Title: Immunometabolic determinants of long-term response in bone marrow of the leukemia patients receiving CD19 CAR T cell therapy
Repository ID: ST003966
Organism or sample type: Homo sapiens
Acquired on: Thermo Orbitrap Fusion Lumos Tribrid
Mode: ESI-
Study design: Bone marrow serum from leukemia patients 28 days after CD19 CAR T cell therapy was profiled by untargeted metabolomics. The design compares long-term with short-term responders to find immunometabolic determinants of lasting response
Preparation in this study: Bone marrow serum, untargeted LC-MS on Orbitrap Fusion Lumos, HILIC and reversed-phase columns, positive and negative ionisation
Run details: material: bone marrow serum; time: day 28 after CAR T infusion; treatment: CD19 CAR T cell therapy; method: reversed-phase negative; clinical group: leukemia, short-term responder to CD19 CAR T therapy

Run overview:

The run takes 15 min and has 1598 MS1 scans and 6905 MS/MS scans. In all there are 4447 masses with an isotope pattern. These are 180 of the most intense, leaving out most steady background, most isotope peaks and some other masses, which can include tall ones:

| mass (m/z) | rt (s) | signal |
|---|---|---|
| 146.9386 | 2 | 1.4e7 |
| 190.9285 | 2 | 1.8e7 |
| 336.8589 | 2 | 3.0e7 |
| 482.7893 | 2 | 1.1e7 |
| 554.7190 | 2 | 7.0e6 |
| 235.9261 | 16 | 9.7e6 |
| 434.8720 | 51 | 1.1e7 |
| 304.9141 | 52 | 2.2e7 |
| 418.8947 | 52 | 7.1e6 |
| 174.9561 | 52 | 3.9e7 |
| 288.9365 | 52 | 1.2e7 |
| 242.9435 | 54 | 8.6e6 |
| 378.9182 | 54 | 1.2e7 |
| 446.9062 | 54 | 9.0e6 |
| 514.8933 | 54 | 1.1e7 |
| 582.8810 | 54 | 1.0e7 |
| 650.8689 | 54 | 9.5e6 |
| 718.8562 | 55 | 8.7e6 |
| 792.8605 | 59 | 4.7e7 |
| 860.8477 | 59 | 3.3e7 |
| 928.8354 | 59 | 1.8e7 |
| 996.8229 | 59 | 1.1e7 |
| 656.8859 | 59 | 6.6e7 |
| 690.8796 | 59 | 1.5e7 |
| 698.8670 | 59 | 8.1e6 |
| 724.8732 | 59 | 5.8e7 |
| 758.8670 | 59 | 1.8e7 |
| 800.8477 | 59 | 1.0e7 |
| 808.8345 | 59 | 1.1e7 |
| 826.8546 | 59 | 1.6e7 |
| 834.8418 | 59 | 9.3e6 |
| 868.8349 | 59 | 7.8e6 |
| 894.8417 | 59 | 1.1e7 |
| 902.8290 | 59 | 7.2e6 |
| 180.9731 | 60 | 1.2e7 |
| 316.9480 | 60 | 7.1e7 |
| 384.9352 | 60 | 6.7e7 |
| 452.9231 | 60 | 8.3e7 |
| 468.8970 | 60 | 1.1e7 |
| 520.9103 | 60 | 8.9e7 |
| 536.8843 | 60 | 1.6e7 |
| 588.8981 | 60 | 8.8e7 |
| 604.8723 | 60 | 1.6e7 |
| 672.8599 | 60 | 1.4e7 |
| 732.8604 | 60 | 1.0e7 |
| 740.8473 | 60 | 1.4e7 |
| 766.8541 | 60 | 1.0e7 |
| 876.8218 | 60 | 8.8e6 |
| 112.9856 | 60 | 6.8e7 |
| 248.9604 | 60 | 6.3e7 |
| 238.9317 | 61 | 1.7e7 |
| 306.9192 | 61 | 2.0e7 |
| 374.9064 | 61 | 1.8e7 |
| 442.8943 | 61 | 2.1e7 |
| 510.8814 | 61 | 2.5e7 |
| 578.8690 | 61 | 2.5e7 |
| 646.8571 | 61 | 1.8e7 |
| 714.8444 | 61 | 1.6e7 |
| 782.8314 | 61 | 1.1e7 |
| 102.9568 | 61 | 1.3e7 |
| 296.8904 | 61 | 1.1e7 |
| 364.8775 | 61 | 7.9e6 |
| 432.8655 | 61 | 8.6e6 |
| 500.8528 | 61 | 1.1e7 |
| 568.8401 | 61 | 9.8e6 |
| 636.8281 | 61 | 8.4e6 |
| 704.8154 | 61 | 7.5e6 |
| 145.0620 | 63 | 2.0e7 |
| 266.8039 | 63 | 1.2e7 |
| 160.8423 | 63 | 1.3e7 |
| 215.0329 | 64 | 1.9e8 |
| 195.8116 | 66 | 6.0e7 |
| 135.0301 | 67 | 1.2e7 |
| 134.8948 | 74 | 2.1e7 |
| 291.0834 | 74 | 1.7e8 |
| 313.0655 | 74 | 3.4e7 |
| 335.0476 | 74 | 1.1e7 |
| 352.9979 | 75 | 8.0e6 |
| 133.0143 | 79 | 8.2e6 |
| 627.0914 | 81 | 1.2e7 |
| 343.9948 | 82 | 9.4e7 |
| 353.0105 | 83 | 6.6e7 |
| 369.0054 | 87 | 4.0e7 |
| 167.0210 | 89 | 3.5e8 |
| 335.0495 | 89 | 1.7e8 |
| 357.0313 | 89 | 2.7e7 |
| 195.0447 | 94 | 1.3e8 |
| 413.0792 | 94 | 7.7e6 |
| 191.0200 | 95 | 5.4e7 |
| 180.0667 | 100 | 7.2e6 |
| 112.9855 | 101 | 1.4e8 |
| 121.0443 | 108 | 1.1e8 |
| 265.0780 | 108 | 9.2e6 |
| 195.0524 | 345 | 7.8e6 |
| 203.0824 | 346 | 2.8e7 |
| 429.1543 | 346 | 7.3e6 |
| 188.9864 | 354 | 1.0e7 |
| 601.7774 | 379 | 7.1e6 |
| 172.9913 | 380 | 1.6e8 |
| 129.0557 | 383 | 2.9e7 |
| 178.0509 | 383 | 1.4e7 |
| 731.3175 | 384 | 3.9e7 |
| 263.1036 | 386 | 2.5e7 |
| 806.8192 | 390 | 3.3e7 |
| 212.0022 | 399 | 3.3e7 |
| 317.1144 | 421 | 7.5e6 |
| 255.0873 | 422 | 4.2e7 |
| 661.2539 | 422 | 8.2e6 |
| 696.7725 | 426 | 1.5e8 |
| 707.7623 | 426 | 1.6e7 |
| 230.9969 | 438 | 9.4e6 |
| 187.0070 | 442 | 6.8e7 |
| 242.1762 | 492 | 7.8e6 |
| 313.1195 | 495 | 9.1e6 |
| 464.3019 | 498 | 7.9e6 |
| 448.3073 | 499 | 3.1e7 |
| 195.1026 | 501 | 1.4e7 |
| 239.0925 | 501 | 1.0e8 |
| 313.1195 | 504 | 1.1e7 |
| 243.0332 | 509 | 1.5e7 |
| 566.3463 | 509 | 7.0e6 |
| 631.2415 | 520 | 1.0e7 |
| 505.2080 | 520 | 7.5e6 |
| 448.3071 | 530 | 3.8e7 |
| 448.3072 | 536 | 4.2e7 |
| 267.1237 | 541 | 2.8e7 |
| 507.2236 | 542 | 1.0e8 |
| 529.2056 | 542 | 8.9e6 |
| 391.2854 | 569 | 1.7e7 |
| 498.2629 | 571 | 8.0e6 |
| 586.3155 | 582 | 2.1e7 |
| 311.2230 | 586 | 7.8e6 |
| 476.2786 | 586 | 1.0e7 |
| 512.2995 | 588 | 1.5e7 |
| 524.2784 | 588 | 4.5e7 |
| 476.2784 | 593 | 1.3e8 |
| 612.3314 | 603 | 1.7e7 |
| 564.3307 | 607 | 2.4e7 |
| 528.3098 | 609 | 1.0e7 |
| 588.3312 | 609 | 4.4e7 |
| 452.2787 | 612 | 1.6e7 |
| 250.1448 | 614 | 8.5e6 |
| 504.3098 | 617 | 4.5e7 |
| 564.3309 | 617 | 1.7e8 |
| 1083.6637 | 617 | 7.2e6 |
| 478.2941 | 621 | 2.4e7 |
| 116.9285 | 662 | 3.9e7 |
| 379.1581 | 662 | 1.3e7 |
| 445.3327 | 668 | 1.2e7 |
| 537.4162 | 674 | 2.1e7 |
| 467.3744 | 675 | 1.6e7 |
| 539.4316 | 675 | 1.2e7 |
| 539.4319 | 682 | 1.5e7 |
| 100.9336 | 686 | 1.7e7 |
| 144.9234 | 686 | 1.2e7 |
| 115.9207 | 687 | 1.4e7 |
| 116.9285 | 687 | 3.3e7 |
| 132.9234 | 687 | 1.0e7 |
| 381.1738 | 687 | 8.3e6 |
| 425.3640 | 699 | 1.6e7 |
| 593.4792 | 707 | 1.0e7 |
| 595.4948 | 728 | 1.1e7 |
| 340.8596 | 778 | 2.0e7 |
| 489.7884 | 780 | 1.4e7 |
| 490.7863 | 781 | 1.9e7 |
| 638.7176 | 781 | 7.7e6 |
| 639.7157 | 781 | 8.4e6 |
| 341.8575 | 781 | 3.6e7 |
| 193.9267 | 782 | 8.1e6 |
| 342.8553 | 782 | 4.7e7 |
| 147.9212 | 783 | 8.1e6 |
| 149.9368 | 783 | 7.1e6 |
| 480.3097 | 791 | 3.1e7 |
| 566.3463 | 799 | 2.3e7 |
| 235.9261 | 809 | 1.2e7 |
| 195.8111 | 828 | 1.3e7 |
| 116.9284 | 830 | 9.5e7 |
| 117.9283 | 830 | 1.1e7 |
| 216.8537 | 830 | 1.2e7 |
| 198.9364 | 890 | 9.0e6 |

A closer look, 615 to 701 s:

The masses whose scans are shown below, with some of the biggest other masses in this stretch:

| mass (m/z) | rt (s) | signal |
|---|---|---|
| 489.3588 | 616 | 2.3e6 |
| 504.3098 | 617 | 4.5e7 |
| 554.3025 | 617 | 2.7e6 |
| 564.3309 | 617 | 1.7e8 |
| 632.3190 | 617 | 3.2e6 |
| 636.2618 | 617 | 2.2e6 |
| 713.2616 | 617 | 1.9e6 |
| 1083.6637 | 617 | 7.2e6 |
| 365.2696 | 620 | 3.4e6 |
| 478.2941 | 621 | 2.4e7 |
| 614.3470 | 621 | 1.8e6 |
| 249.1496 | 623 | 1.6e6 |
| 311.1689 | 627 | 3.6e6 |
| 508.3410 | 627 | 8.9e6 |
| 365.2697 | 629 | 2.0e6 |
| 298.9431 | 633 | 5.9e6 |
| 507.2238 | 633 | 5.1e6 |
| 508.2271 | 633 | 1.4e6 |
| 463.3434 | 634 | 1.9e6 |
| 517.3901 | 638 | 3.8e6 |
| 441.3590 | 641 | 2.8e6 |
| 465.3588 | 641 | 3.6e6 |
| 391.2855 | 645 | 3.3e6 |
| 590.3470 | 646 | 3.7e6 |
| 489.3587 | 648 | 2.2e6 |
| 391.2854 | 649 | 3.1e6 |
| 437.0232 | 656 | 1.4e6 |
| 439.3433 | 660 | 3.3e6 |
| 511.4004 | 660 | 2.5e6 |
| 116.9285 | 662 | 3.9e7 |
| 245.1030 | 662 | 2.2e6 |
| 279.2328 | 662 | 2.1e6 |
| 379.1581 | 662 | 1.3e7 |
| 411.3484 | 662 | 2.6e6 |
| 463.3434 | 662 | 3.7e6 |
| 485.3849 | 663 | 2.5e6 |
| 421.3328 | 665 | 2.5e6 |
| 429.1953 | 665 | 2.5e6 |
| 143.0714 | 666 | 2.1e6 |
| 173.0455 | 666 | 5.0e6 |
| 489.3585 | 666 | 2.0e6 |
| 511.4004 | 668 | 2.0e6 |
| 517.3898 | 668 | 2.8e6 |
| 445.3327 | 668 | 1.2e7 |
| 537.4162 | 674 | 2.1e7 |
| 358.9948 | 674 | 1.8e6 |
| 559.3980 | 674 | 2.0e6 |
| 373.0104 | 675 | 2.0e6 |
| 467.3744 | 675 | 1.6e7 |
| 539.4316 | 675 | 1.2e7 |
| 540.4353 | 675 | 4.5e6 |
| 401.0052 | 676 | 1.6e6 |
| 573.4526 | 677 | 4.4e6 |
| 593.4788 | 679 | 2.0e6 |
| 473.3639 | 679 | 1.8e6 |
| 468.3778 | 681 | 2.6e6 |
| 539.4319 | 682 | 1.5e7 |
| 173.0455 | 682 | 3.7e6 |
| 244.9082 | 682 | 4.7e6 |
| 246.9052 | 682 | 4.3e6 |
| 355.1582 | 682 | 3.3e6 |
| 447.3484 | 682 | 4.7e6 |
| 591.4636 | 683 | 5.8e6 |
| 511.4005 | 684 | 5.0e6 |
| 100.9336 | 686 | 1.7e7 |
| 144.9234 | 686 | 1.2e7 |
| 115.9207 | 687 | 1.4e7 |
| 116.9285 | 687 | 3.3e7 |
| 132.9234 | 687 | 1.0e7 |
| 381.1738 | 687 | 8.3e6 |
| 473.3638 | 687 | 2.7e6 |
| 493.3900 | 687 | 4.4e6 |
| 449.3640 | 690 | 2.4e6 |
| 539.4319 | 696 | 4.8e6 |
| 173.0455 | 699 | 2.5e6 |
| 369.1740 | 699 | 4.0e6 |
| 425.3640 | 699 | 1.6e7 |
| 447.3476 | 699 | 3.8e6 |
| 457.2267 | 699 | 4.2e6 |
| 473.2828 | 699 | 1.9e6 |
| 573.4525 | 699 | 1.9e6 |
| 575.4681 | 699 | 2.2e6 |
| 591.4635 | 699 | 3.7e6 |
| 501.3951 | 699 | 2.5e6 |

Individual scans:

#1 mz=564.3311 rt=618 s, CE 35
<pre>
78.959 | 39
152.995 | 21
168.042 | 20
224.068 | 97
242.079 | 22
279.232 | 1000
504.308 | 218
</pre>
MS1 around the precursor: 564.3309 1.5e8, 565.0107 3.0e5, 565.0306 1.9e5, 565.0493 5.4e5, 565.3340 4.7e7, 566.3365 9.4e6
LPC 18:2, C26H50NO7P, [M+HCOO]-; lysophosphatidylcholine by its class-specific fragments. The chain is known only by its carbons and double bonds.
Fragment ions:
- 504.308 C25H47NO7P- (loss of C2H4O2)
- 279.232 C18H31O2-
- 224.068 C7H15NO5P-

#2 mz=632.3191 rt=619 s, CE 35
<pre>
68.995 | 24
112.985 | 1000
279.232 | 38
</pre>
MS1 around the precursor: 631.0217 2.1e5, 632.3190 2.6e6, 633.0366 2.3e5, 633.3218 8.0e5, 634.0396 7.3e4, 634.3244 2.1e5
Appears at about the same time as scan 1, and together they fit one molecule, C26H50NO7P, as [M+HCOO]- there and [M+HCOO+HCOONa]- here. That would make the ion C28H52NNaO11P-.
Fragment ions:
- 112.985 C2H2NaO4-

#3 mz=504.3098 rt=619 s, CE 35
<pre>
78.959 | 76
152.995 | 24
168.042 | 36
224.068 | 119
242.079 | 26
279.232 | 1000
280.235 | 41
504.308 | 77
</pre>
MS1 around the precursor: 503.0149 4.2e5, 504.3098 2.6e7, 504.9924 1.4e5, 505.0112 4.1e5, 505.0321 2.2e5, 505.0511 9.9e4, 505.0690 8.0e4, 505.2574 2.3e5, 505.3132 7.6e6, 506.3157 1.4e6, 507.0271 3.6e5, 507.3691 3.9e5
Comes out with scan 1, which has this ion among its fragments, so it may be a piece formed before the scan. Without that clue: Ion formula C25H47NO7P-; adduct and structure open. (p = 1.00). Likely class: Glycerophospholipids.
Fragment ions:
- 504.308 C25H47NO7P- (precursor)
- 279.232 C18H31O2-
- 224.068 C7H15NO5P-
- 78.959 O3P-

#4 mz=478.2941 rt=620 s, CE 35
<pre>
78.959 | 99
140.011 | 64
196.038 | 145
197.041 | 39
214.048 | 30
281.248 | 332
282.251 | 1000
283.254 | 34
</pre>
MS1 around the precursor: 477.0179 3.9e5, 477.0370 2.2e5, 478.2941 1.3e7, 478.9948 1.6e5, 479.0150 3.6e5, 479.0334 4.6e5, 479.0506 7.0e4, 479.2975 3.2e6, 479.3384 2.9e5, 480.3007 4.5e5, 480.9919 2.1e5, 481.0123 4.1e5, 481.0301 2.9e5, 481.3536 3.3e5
Fragments are those of a lysophosphatidylethanolamine. Mass fits LPE 18:1, C23H46NO7P, as [M-H]-.
Fragment ions:
- 281.248 C18H33O2-
- 196.038 C5H11NO5P-
- 140.011 C2H7NO4P-
- 78.959 O3P-

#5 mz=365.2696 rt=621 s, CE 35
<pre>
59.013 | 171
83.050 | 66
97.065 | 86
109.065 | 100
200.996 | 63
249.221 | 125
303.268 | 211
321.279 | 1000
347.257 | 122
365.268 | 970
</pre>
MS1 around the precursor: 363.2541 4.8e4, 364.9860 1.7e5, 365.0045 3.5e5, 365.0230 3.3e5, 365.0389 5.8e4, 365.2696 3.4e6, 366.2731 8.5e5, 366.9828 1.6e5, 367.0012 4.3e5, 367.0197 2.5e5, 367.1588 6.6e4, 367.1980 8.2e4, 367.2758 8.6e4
Likely formula C22H38O4 ([M-H]-, ion C22H37O4-). (p = 0.98). Likely class: Fatty Acyls.
Fragment ions:
- 365.268 C22H37O4- (precursor)
- 347.257 C22H35O3- (loss of H2O)
- 321.279 C21H37O2- (loss of CO2)
- 303.268 C21H35O- (loss of CH2O3)
- 249.221 C17H29O-
- 109.065 C7H9O-
- 97.065 C6H9O-
- 83.050 C5H7O-
- 59.013 C2H3O2-

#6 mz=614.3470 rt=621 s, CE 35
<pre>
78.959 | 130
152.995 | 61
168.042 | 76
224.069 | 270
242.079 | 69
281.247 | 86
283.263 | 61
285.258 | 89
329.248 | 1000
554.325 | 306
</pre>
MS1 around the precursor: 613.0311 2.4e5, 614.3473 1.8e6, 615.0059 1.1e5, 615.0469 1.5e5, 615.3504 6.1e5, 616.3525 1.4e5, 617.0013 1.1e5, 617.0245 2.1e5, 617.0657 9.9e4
[M+HCOO]- of LPC 22:5, C30H52NO7P (rule-based lipid annotation).
Fragment ions:
- 285.258 C21H33-
- 283.263 C18H35O2-
- 281.247 C18H33O2-
- 242.079 C7H17NO6P-
- 224.069 C7H15NO5P-
- 168.042 C4H11NO4P-
- 152.995 C3H6O5P-
- 78.959 O3P-

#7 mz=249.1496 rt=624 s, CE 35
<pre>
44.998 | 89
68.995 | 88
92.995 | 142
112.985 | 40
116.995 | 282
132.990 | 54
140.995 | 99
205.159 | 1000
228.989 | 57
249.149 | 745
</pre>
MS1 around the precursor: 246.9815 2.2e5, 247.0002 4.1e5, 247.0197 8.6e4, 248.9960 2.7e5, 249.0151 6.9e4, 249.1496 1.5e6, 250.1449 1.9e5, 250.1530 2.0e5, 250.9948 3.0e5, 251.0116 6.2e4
Likely formula C15H22O3 ([M-H]-, ion C15H21O3-). (p = 0.98).
Fragment ions:
- 249.149 C15H21O3- (precursor)
- 205.159 C14H21O- (loss of CO2)
- 44.998 CHO2-

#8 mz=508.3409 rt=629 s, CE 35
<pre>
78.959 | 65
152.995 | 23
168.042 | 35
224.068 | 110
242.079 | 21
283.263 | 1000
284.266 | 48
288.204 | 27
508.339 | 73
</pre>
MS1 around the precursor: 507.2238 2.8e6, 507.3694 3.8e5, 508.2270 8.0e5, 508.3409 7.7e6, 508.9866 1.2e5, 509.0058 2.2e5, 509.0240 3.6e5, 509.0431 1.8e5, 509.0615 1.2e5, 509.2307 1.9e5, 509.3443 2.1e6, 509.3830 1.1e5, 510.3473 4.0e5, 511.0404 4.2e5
Ion formula C25H51NO7P-; adduct and structure open. (p = 1.00). Likely class: Glycerophospholipids.
Fragment ions:
- 508.339 C25H51NO7P- (precursor)
- 283.263 C18H35O2-
- 224.068 C7H15NO5P-
- 78.959 O3P-

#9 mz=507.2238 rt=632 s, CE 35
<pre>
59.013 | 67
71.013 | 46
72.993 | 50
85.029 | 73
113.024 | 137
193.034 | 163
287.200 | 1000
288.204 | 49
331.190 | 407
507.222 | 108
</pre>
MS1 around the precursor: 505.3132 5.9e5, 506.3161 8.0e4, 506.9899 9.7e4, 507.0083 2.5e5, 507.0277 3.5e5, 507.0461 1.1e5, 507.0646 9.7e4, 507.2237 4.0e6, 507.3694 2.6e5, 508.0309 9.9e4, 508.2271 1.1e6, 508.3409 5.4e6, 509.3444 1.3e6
Likely formula C26H36O10 ([M-H]-, ion C26H35O10-). (p = 0.97).
Fragment ions:
- 507.222 C26H35O10- (precursor)
- 331.190 C20H27O4-
- 287.200 C19H27O2-
- 193.034 C6H9O7-
- 113.024 C5H5O3-
- 85.029 C4H5O2-
- 72.993 C2HO3-
- 71.013 C3H3O2-
- 59.013 C2H3O2-

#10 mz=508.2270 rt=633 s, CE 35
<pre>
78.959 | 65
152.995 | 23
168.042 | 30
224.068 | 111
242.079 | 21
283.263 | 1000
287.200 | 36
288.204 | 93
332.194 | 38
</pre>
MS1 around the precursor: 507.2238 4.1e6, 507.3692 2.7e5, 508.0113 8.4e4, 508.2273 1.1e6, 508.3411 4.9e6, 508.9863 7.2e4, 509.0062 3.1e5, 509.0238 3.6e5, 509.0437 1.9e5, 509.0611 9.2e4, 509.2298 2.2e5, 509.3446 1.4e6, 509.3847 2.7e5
Ion formula C26H35O10-; adduct and structure open. The selected precursor is its M+1 isotope peak. The spectrum may be mixed.

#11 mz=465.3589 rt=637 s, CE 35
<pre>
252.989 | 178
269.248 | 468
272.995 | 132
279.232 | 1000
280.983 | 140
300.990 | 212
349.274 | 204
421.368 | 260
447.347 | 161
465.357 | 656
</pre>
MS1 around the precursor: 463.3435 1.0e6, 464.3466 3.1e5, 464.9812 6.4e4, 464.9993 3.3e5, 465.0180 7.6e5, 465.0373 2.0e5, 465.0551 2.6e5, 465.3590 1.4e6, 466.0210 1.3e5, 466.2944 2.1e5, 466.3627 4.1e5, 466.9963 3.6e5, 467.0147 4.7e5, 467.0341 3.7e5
Ion formula C28H49O5-; adduct and structure open. (p = 0.95).
Fragment ions:
- 465.357 C28H49O5- (precursor)
- 447.347 C28H47O4- (loss of H2O)
- 279.232 C18H31O2-
- 269.248 C17H33O2-

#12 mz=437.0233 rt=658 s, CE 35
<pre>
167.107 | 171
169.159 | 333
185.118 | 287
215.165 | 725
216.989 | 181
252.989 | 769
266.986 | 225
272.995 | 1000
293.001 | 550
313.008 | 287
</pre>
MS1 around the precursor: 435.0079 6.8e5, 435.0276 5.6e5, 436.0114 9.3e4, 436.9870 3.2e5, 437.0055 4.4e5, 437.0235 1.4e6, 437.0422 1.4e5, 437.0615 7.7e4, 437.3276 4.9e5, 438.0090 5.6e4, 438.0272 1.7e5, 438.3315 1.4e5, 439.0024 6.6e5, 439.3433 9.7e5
No confident match or formula. The spectrum may be mixed.

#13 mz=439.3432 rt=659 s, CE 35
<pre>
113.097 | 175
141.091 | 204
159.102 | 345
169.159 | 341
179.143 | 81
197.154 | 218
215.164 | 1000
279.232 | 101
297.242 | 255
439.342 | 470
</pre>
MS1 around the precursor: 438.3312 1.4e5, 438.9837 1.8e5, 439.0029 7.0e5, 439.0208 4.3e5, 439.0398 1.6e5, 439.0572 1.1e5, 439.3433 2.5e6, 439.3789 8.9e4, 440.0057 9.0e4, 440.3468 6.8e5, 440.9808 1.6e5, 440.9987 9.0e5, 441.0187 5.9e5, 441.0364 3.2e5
Likely formula C26H48O5 ([M-H]-, ion C26H47O5-). (p = 0.98).
Fragment ions:
- 439.342 C26H47O5- (precursor)
- 297.242 C18H33O3-
- 279.232 C18H31O2-
- 215.164 C12H23O3-
- 197.154 C12H21O2-
- 179.143 C12H19O-
- 169.159 C11H21O-
- 159.102 C8H15O3-
- 141.091 C8H13O2-
- 113.097 C7H13O-

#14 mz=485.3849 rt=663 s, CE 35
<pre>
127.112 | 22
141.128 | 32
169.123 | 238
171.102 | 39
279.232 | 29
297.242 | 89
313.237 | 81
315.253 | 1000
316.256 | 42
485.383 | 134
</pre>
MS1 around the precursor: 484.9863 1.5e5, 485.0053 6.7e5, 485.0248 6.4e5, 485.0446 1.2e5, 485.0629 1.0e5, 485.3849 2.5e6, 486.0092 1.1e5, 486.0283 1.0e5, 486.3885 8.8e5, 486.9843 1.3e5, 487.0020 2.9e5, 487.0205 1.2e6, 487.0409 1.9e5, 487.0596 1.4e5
Ion formula C28H53O6-; adduct and structure open. (p = 1.00). Likely class: Fatty Acyls.
Fragment ions:
- 485.383 C28H53O6- (precursor)
- 315.253 C18H35O4-
- 313.237 C18H33O4-
- 297.242 C18H33O3-
- 169.123 C10H17O2-

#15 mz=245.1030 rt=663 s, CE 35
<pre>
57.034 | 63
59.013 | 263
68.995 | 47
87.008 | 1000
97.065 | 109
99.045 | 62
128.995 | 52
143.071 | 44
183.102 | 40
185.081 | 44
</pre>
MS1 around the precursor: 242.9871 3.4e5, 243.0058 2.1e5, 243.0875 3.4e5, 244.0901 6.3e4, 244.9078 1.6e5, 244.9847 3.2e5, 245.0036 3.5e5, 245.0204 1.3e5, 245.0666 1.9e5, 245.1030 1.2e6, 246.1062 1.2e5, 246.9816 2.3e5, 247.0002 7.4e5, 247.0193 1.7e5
Ion formula C11H17O6-; adduct and structure open. (p = 1.00).
Fragment ions:
- 185.081 C9H13O4- (loss of C2H4O2)
- 143.071 C7H11O3-
- 99.045 C5H7O2-
- 97.065 C6H9O-
- 87.008 C3H3O3-
- 59.013 C2H3O2-
- 57.034 C3H5O-

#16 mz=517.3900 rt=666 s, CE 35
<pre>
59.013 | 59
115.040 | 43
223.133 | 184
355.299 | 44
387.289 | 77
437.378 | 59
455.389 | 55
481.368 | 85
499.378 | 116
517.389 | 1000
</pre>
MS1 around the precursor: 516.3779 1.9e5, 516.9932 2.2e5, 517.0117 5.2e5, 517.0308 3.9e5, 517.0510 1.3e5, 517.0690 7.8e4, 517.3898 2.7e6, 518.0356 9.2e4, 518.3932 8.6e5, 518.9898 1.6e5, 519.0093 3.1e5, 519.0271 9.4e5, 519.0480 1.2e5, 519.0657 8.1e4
Likely formula C32H54O5 ([M-H]-, ion C32H53O5-). (p = 0.96).
Fragment ions:
- 517.389 C32H53O5- (precursor)
- 499.378 C32H51O4- (loss of H2O)
- 387.289 C25H39O3-
- 355.299 C25H39O-
- 223.133 C13H19O3-
- 115.040 C5H7O3-
- 59.013 C2H3O2-

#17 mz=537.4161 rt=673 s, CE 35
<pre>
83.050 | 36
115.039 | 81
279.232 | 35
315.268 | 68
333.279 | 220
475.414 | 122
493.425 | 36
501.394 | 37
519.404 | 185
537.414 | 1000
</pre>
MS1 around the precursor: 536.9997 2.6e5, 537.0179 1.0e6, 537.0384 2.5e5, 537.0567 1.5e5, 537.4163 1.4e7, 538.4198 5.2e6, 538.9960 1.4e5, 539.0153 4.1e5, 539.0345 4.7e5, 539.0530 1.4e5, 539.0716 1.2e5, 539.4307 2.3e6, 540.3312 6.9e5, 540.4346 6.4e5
Likely formula C32H58O6 ([M-H]-, ion C32H57O6-). (p = 0.94). Likely class: Fatty Acyls.
Fragment ions:
- 537.414 C32H57O6- (precursor)
- 519.404 C32H55O5- (loss of H2O)
- 501.394 C32H53O4- (loss of 2 H2O)
- 493.425 C31H57O4- (loss of CO2)
- 475.414 C31H55O3- (loss of CH2O3)
- 333.279 C22H37O2-
- 315.268 C22H35O-
- 279.232 C18H31O2-
- 115.039 C5H7O3-
- 83.050 C5H7O-

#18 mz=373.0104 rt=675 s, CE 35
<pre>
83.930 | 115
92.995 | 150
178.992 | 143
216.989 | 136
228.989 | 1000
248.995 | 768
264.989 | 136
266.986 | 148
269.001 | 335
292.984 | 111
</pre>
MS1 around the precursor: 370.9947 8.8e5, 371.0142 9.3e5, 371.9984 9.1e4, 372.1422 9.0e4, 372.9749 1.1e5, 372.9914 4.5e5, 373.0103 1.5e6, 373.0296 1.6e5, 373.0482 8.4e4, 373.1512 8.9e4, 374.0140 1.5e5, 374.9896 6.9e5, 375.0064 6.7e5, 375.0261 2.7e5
Unassigned.

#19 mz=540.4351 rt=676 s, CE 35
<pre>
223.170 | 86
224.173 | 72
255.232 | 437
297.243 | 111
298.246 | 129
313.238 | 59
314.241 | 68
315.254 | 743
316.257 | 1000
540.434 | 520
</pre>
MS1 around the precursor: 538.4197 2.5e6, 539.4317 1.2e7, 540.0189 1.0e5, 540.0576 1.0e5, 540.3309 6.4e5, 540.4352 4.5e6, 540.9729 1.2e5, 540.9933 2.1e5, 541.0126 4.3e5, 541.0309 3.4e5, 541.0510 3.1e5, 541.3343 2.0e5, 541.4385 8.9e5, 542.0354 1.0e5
Ion formula C32H59O6-; adduct and structure open. The selected precursor is its M+1 isotope peak.

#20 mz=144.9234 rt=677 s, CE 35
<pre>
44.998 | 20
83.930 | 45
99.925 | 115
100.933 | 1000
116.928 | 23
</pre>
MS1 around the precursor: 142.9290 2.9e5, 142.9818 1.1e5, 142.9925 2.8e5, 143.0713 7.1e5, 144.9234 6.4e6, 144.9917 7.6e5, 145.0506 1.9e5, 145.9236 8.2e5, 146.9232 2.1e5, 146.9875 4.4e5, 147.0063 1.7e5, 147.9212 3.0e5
Likely inorganic or metal-containing ion. (p = 0.80)

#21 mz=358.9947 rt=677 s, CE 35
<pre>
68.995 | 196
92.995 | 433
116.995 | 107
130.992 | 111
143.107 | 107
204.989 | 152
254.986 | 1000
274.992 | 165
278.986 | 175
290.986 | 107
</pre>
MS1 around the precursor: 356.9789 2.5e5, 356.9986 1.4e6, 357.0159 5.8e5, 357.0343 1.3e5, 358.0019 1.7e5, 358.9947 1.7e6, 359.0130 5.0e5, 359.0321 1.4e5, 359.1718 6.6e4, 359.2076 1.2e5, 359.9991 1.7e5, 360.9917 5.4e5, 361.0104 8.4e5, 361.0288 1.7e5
Likely metal adduct ion. A better scan would help confirm this. (p = 0.76)

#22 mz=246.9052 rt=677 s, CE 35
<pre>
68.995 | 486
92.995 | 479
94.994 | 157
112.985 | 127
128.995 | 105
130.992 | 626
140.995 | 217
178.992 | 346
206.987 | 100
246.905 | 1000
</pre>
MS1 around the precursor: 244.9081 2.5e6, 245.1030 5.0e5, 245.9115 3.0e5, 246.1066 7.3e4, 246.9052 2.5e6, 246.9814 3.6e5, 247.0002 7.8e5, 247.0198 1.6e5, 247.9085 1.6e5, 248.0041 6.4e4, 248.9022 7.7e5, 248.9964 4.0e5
Not annotated.

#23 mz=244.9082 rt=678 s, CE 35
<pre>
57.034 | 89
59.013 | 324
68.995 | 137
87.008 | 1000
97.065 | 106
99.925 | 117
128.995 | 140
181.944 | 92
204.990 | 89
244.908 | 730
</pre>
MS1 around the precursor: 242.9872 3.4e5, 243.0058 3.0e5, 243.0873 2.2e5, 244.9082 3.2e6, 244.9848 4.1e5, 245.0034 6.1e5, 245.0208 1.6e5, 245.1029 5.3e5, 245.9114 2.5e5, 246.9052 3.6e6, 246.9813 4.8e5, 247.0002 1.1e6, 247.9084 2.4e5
No annotation.

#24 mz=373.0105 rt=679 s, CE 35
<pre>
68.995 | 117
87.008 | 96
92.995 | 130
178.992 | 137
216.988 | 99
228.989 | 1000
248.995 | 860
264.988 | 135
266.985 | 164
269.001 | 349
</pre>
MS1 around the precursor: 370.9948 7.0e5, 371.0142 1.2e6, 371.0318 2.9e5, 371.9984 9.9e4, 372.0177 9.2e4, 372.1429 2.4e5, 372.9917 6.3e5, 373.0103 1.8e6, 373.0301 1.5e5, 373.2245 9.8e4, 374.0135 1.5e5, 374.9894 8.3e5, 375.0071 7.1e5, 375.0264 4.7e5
No confident match or formula.

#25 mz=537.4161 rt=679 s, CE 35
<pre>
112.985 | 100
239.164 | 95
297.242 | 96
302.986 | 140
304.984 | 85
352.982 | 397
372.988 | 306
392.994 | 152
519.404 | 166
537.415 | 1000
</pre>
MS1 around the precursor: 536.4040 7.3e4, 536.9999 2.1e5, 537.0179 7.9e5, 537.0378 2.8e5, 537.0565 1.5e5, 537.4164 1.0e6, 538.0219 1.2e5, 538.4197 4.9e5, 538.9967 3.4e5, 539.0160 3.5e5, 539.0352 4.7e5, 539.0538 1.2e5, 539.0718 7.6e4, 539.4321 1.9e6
Likely formula C32H58O6 ([M-H]-, ion C32H57O6-). The spectrum may be mixed.

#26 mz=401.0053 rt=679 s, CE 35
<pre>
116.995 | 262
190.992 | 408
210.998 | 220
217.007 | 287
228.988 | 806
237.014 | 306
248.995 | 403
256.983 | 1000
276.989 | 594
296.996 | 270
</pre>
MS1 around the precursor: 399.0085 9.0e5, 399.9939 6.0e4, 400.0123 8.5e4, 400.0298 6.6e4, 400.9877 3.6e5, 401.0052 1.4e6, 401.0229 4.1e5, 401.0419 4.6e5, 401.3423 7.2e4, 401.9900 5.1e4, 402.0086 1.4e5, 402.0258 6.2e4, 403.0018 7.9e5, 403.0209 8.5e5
Unassigned.

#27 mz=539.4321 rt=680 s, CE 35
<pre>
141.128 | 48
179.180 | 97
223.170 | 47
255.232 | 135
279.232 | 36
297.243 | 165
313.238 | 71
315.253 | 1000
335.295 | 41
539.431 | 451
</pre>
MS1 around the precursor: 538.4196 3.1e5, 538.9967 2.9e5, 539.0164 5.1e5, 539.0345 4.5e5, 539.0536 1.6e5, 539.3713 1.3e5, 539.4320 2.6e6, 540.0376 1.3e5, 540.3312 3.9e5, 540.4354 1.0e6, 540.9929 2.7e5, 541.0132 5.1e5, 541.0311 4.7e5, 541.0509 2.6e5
Likely formula C32H60O6 ([M-H]-, ion C32H59O6-).

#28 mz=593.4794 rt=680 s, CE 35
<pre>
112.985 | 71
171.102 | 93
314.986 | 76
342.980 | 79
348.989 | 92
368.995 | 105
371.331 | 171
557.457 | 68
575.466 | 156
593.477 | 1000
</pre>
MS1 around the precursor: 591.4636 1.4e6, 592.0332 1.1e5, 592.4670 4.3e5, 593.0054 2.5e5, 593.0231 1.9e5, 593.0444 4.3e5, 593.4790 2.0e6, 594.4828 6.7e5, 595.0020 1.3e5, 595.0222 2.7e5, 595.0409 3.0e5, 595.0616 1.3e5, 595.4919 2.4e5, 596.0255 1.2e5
Best ion formula, uncertain: C36H65O6-.

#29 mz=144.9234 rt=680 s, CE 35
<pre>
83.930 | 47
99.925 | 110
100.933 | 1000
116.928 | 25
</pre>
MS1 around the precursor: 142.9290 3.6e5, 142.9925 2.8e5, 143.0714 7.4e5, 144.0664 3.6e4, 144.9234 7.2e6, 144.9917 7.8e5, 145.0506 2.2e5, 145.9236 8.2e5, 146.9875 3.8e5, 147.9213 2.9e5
Likely inorganic or metal-containing ion. (p = 0.80)

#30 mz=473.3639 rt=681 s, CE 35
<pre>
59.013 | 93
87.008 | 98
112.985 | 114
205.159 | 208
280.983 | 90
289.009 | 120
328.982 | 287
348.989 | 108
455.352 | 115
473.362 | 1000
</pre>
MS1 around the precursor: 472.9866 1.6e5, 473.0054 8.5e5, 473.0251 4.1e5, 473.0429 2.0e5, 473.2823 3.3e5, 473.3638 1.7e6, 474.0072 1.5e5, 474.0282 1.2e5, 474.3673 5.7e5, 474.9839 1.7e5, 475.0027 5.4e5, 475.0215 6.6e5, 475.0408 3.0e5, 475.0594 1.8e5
Best ion formula, uncertain: C30H49O4-. The spectrum may be mixed.

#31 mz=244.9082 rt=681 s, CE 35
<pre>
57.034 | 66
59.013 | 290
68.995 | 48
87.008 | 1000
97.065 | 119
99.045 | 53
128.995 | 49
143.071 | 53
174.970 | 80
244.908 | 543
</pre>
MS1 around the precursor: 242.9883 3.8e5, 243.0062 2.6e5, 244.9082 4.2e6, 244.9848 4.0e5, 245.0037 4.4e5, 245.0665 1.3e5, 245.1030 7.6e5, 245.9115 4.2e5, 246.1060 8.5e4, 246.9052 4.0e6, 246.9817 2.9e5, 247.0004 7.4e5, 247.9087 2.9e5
Tentative formulas, best first: C5H3Cl2O5S-, score 0.10.

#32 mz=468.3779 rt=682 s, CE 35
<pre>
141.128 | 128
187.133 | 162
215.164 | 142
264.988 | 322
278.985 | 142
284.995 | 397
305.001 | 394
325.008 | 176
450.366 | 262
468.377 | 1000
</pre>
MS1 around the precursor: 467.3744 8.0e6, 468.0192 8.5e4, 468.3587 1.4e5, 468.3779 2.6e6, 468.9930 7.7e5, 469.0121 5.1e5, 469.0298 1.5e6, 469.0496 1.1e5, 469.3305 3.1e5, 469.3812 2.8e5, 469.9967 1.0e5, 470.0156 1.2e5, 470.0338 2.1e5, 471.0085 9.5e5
Ion formula C28H51O5-; adduct and structure open. The selected precursor is its M+1 isotope peak. The spectrum may be mixed.

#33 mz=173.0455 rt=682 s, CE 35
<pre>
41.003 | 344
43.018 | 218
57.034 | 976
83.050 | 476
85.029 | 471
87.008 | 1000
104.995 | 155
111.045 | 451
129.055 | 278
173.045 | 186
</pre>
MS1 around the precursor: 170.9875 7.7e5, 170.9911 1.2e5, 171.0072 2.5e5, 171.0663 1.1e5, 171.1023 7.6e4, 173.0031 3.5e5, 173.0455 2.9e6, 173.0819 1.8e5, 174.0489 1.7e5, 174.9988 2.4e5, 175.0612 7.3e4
Ion formula C7H9O5-; adduct and structure open. (p = 1.00).
Fragment ions:
- 173.045 C7H9O5- (precursor)
- 129.055 C6H9O3- (loss of CO2)
- 111.045 C6H7O2- (loss of CH2O3)
- 87.008 C3H3O3- (loss of C4H6O2)
- 85.029 C4H5O2- (loss of C3H4O3)
- 83.050 C5H7O- (loss of C2H2O4)
- 57.034 C3H5O-
- 43.018 C2H3O-
- 41.003 C2HO-

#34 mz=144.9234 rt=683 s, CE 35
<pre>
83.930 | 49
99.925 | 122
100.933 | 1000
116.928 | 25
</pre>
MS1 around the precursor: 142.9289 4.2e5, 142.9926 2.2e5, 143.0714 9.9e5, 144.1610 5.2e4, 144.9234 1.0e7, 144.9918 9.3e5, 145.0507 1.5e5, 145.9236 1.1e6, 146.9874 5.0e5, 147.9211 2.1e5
Likely inorganic or metal-containing ion. (p = 0.80)

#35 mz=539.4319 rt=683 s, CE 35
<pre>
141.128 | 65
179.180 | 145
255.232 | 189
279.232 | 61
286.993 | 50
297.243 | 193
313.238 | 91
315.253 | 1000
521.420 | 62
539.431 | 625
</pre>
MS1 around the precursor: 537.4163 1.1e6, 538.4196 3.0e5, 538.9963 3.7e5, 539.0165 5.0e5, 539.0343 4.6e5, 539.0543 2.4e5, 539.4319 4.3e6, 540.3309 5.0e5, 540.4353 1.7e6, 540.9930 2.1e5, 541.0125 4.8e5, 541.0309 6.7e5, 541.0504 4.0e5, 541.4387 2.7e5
Likely formula C32H60O6 ([M-H]-, ion C32H59O6-).

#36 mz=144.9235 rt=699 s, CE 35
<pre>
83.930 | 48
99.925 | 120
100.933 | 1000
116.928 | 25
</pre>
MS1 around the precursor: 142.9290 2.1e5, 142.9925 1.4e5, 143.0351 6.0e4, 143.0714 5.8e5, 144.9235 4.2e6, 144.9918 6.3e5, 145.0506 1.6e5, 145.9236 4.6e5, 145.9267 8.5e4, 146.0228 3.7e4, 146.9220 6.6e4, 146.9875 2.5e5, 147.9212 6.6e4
Likely inorganic or metal-containing ion. (p = 0.80)

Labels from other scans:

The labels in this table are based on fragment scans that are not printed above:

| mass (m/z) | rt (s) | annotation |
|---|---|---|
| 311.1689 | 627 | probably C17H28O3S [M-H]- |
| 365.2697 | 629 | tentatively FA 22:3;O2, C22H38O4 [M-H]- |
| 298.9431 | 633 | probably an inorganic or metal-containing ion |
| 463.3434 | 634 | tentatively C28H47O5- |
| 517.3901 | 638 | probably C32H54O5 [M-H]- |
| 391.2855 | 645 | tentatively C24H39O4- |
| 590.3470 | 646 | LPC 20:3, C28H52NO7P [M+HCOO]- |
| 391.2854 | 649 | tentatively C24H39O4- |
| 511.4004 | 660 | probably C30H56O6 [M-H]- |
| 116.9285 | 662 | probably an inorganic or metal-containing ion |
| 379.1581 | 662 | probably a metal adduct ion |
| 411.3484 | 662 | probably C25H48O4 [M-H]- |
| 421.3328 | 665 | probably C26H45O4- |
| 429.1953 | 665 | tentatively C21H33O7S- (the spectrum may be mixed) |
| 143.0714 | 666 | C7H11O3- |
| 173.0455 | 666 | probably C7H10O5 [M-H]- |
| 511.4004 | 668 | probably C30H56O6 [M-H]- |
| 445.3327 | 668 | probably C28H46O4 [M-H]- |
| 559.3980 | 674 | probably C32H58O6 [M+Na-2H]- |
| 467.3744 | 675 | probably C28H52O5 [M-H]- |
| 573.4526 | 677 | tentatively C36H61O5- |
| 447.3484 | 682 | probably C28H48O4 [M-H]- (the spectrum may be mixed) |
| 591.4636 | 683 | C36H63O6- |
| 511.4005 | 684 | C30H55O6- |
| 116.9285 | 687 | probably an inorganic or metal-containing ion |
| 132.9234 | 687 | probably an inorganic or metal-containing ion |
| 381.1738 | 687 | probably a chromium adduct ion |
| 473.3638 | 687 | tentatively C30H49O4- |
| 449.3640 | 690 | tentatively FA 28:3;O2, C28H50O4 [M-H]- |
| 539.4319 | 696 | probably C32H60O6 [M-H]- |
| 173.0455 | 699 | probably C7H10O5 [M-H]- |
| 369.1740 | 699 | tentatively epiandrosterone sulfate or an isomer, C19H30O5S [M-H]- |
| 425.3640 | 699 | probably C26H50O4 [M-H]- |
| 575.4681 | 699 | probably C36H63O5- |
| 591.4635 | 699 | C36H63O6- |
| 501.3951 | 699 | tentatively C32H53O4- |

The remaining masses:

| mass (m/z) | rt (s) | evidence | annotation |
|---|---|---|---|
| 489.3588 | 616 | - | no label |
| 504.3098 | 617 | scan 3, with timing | C25H47NO7P-, probably an in-source fragment of the molecule that gives 564.3309 (LPC 18:2) |
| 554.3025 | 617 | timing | probably [M+Cl]- of the molecule that gives 564.3309 (LPC 18:2) |
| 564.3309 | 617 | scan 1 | LPC 18:2, C26H50NO7P [M+HCOO]- |
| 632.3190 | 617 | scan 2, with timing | probably [M+HCOO+HCOONa]- of the molecule that gives 564.3309 (LPC 18:2) |
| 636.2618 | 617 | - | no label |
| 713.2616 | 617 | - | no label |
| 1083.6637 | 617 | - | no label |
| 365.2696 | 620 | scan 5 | probably C22H38O4 [M-H]- |
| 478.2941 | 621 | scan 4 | LPE 18:1, C23H46NO7P [M-H]- |
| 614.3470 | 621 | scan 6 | LPC 22:5, C30H52NO7P [M+HCOO]- |
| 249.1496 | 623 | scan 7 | probably C15H22O3 [M-H]- |
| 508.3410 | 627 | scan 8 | C25H51NO7P- |
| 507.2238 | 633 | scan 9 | probably C26H36O10 [M-H]- |
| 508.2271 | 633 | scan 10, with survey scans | probably an isotope peak of 507.2238 |
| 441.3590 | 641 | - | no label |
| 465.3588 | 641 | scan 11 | C28H49O5- |
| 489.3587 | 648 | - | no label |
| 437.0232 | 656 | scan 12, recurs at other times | no label (perhaps background, or a peak's tail) |
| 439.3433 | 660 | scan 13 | probably C26H48O5 [M-H]- |
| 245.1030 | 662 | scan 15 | C11H17O6- |
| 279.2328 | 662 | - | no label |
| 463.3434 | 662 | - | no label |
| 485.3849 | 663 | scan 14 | C28H53O6- |
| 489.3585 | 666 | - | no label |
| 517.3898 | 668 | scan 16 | probably C32H54O5 [M-H]- |
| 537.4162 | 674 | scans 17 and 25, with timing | probably [M-H]- of the molecule that gives 559.3980 (C32H58O6) |
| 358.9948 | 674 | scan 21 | probably a metal adduct ion |
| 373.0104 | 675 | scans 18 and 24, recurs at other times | no label (perhaps background, or a peak's tail) |
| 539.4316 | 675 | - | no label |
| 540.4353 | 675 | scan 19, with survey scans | probably an isotope peak of 539.4316 |
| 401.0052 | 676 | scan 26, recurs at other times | no label (perhaps background, or a peak's tail) |
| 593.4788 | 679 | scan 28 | tentatively C36H65O6- |
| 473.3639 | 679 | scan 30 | tentatively C30H49O4- (the spectrum may be mixed) |
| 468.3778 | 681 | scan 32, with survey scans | probably an isotope peak of 467.3744 |
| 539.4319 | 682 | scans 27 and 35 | probably C32H60O6 [M-H]- |
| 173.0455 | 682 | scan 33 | C7H9O5- |
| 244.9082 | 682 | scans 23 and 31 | no label |
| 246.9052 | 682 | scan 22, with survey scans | probably an isotope peak of 244.9082 |
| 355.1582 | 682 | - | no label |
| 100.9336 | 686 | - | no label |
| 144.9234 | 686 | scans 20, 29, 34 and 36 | probably an inorganic or metal-containing ion |
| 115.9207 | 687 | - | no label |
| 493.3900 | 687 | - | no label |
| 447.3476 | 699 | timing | probably [M+Na-2H]- of the molecule that gives 425.3640 (C26H50O4) |
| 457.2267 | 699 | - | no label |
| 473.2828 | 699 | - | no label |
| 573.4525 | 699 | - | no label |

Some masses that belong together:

- At 617 s, 4 masses probably come from one molecule, LPC 18:2 (C26H50NO7P): 564.3309 [M+HCOO]-, 554.3025 [M+Cl]-, 632.3190 [M+HCOO+HCOONa]- and 504.3098 fragment.
- At 674 s, 2 masses probably come from one molecule, C32H58O6: 559.3980 [M+Na-2H]- and 537.4162 [M-H]-.
- At 699 s, 2 masses probably come from one molecule, C26H50O4: 425.3640 [M-H]- and 447.3476 [M+Na-2H]-.